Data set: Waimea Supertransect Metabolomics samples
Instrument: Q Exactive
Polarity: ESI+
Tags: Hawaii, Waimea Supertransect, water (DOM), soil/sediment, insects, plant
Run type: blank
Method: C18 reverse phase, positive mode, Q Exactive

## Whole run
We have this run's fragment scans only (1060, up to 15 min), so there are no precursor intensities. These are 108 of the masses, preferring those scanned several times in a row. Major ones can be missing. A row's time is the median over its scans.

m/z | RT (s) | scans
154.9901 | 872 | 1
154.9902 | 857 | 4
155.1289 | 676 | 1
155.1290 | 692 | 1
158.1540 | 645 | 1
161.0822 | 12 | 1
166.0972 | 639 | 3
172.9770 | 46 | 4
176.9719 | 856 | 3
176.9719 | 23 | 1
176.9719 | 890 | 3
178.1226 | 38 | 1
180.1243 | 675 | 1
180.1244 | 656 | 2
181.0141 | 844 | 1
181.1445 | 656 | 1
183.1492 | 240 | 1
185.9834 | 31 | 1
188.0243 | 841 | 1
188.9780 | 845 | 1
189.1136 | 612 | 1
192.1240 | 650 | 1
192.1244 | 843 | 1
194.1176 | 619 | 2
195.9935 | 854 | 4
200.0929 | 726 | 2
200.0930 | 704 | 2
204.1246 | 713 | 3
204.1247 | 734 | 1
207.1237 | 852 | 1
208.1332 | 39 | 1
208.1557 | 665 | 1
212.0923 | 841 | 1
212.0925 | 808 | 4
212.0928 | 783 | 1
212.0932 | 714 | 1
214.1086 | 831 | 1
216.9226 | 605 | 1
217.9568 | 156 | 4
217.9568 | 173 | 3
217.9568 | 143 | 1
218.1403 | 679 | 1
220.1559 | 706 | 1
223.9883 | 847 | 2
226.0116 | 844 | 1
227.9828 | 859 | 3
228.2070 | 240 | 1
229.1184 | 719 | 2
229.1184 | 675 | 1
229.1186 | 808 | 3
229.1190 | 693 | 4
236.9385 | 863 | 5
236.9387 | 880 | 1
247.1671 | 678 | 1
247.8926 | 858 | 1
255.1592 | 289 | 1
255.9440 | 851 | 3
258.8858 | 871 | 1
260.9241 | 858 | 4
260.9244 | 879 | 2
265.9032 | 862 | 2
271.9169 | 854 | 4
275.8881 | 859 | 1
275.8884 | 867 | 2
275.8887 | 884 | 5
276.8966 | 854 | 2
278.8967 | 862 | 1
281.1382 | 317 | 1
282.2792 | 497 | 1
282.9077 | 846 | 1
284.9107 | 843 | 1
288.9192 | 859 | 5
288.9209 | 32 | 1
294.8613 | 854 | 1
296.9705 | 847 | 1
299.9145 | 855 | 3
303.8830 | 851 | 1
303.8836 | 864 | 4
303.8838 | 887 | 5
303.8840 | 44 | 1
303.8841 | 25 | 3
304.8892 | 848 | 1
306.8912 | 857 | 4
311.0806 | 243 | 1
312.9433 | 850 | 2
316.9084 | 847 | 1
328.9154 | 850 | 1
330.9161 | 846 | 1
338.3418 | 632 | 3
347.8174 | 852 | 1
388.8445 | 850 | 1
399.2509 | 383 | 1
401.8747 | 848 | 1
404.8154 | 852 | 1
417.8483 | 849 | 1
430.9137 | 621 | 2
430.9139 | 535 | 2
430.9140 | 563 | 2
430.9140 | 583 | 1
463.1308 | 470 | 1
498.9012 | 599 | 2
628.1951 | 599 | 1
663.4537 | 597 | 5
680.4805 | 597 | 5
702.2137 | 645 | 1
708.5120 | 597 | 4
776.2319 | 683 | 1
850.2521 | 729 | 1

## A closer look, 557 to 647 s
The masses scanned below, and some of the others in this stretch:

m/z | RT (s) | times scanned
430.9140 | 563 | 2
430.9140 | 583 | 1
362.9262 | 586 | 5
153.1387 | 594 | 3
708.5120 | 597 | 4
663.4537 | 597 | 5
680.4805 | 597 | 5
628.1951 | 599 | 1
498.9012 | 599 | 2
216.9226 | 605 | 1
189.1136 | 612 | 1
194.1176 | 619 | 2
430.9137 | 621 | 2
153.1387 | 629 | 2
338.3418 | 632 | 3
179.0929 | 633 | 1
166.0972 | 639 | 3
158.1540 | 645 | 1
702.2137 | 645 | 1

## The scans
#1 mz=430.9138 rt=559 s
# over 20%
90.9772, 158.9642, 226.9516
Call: Reads as salt cluster ion.

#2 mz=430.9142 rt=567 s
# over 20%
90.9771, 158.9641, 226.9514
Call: Reads as salt cluster ion.

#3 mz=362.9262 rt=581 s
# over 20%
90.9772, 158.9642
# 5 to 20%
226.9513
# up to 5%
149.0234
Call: Reads as salt cluster ion.

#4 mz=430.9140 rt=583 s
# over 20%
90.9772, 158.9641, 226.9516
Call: Reads as salt cluster ion.

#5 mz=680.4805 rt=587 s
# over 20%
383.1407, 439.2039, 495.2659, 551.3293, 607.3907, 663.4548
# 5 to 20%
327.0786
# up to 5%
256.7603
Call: [M+NH4]+ of C42H63O4P, probably Tris(2,4-di-tert-butylphenyl)phosphate, CC(C)(C)c1ccc(OP(=O)(Oc2ccc(C(C)(C)C)cc2C(C)(C)C)Oc2ccc(C(C)(C)C)cc2C(C)(C)C)c(C(C)(C)C)c1. Class: Organic phosphoric acids and derivatives.
Chance of each structure for C42H63O4P [M+NH4]+:
  Tris(2,4-di-tert-butylphenyl)phosphate, CC(C)(C)c1ccc(OP(=O)(Oc2ccc(C(C)(C)C)cc2C(C)(C)C)Oc2ccc(C(C)(C)C)cc2C(C)(C)C)c(C(C)(C)C)c1: 0.84
  other: 0.16
Peaks:
  383.1407 C22H24O4P+
  439.2039 C26H32O4P+
  495.2659 C30H40O4P+ (loss of C12H27N)
  551.3293 C34H48O4P+ (loss of C8H19N)
  607.3907 C38H56O4P+ (loss of C4H11N)
  663.4548 C42H64O4P+ (loss of NH3)

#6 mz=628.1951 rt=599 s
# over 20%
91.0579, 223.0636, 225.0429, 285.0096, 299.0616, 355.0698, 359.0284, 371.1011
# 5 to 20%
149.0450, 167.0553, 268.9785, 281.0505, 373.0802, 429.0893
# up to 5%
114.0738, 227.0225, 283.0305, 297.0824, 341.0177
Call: Reads as siloxane background ion.

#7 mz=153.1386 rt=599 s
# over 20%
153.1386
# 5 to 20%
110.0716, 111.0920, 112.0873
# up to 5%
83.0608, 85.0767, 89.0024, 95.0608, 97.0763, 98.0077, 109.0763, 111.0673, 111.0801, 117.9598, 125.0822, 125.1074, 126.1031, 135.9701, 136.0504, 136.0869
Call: Composition C9H17N2+; not identified further. This scan alone may not settle the call.

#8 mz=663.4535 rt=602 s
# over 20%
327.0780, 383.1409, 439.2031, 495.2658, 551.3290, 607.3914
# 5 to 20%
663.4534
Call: This mass peaks at the same time as that of scan 5, and the two masses fit one molecule, C42H63O4P, as [M+NH4]+ there and [M+H]+ here. [M+H]+ of C42H63O4P, probably Tris(2,4-di-tert-butylphenyl)phosphate, CC(C)(C)c1ccc(OP(=O)(Oc2ccc(C(C)(C)C)cc2C(C)(C)C)Oc2ccc(C(C)(C)C)cc2C(C)(C)C)c(C(C)(C)C)c1. Class: Organic phosphoric acids and derivatives.
Chance of each structure for C42H63O4P [M+H]+:
  Tris(2,4-di-tert-butylphenyl)phosphate, CC(C)(C)c1ccc(OP(=O)(Oc2ccc(C(C)(C)C)cc2C(C)(C)C)Oc2ccc(C(C)(C)C)cc2C(C)(C)C)c(C(C)(C)C)c1: 0.77
  tris(3,5-ditert-butylphenyl) phosphate, CC(C)(C)c1cc(OP(=O)(Oc2cc(C(C)(C)C)cc(C(C)(C)C)c2)Oc2cc(C(C)(C)C)cc(C(C)(C)C)c2)cc(C(C)(C)C)c1: 0.04
  other: 0.19
Peaks:
  327.0780 C18H16O4P+
  383.1409 C22H24O4P+
  439.2031 C26H32O4P+
  495.2658 C30H40O4P+ (loss of C12H24)
  551.3290 C34H48O4P+ (loss of C8H16)
  607.3914 C38H56O4P+ (loss of C4H8)
  663.4534 C42H64O4P+ precursor

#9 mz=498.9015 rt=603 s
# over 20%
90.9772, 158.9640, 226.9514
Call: Reads as salt cluster ion.

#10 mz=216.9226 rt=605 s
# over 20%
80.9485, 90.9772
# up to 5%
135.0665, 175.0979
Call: Reads as inorganic or metal-containing ion.

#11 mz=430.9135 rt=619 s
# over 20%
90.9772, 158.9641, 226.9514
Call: Reads as salt cluster ion.

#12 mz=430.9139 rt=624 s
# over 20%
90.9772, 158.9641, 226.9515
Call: Reads as salt cluster ion.

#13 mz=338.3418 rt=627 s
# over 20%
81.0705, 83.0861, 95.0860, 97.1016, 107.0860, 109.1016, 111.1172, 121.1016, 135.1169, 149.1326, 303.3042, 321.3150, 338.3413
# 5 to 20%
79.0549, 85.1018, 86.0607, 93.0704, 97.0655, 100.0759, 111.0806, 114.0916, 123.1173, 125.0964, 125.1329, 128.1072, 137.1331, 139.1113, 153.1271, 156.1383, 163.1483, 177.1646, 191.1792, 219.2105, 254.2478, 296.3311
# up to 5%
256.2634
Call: Likely formula C22H43NO ([M+H]+, ion C22H44NO+). Class: Fatty Acyls.
Peaks:
  79.0549 C6H7+
  81.0705 C6H9+
  83.0861 C6H11+
  85.1018 C6H13+
  86.0607 C4H8NO+
  93.0704 C7H9+
  95.0860 C7H11+
  97.0655 C6H9O+
  97.1016 C7H13+
  100.0759 C5H10NO+
  107.0860 C8H11+
  109.1016 C8H13+
  111.0806 C7H11O+
  111.1172 C8H15+
  114.0916 C6H12NO+
  121.1016 C9H13+
  123.1173 C9H15+
  125.0964 C8H13O+
  125.1329 C9H17+
  128.1072 C7H14NO+
  135.1169 C10H15+
  137.1331 C10H17+
  139.1113 C9H15O+ (loss of C13H29N)
  149.1326 C11H17+
  153.1271 C10H17O+ (loss of C12H27N)
  156.1383 C9H18NO+ (loss of C13H26)
  163.1483 C12H19+
  177.1646 C13H21+
  254.2478 C16H32NO+ (loss of C6H12)
  256.2634 C16H34NO+ (loss of C6H10)
  296.3311 C20H42N+ (loss of C2H2O)
  303.3042 C22H39+ (loss of H2O + NH3)
  321.3150 C22H41O+ (loss of NH3)
  338.3413 C22H44NO+ precursor

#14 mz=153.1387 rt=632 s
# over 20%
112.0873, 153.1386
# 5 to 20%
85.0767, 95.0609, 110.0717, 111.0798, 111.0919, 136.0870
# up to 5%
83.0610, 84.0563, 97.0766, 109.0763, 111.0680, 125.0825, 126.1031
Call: Composition C9H17N2+; not identified further. This scan alone may not settle the call.

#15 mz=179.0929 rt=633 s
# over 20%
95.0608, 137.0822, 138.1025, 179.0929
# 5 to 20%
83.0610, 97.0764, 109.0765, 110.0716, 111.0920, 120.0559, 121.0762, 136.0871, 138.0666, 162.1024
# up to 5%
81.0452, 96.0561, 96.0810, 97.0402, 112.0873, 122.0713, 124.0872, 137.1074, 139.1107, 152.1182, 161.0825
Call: Likely formula C8H10N4O ([M+H]+, ion C8H11N4O+).
Peaks:
  83.0610 C4H7N2+ (loss of C4H4N2O)
  95.0608 C5H7N2+ (loss of C3H4N2O)
  96.0561 C4H6N3+ (loss of C4H5NO)
  97.0764 C5H9N2+ (loss of C3H2N2O)
  109.0765 C6H9N2+ (loss of C2H2N2O)
  110.0716 C5H8N3+ (loss of C3H3NO)
  111.0920 C6H11N2+ (loss of C2N2O)
  112.0873 C5H10N3+ (loss of C3HNO)
  120.0559 C6H6N3+ (loss of C2H5NO)
  121.0762 C7H9N2+ (loss of CH2N2O)
  122.0713 C6H8N3+ (loss of C2H3NO)
  124.0872 C6H10N3+ (loss of C2HNO)
  136.0871 C7H10N3+ (loss of HNCO)
  137.0822 C6H9N4+ (loss of C2H2O)
  138.0666 C6H8N3O+ (loss of C2H3N)
  161.0825 C8H9N4+ (loss of H2O)
  179.0929 C8H11N4O+ precursor

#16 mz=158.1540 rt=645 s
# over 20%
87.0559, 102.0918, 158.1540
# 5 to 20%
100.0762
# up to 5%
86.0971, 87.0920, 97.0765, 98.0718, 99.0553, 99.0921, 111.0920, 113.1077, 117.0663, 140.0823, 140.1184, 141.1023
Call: Likely formula C9H19NO ([M+H]+, ion C9H20NO+).
Peaks:
  100.0762 C5H10NO+ (loss of C4H10)
  102.0918 C5H12NO+ (loss of C4H8)
  158.1540 C9H20NO+ precursor

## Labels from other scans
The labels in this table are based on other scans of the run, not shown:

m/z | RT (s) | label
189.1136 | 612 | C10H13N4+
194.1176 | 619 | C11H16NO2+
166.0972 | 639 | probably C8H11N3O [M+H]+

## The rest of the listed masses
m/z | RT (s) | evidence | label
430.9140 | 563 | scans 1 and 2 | probably a salt cluster ion
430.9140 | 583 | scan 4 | probably a salt cluster ion
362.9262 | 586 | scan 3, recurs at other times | probably a salt cluster ion (perhaps background, or a peak's tail)
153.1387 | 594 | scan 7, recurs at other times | probably C9H17N2+ (perhaps background, or a peak's tail)
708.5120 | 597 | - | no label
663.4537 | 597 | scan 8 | likely Tris(2,4-di-tert-butylphenyl)phosphate, C42H63O4P [M+H]+, usually a lab contaminant
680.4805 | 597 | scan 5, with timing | probably [M+NH4]+ of the molecule that gives 663.4537 (likely Tris(2,4-di-tert-butylphenyl)phosphate), usually a lab contaminant
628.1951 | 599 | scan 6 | probably a siloxane background ion
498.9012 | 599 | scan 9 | probably a salt cluster ion
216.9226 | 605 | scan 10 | probably an inorganic or metal-containing ion
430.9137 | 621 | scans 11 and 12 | probably a salt cluster ion
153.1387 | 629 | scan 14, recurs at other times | probably C9H17N2+ (perhaps background, or a peak's tail)
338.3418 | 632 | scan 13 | probably C22H43NO [M+H]+
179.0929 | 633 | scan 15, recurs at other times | probably C8H10N4O [M+H]+ (perhaps background, or a peak's tail)
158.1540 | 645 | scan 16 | probably C9H19NO [M+H]+
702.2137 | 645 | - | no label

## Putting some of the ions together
- At 597 s, 2 masses probably come from one molecule, likely Tris(2,4-di-tert-butylphenyl)phosphate (C42H63O4P), usually a lab contaminant: 663.4537 [M+H]+ and 680.4805 [M+NH4]+.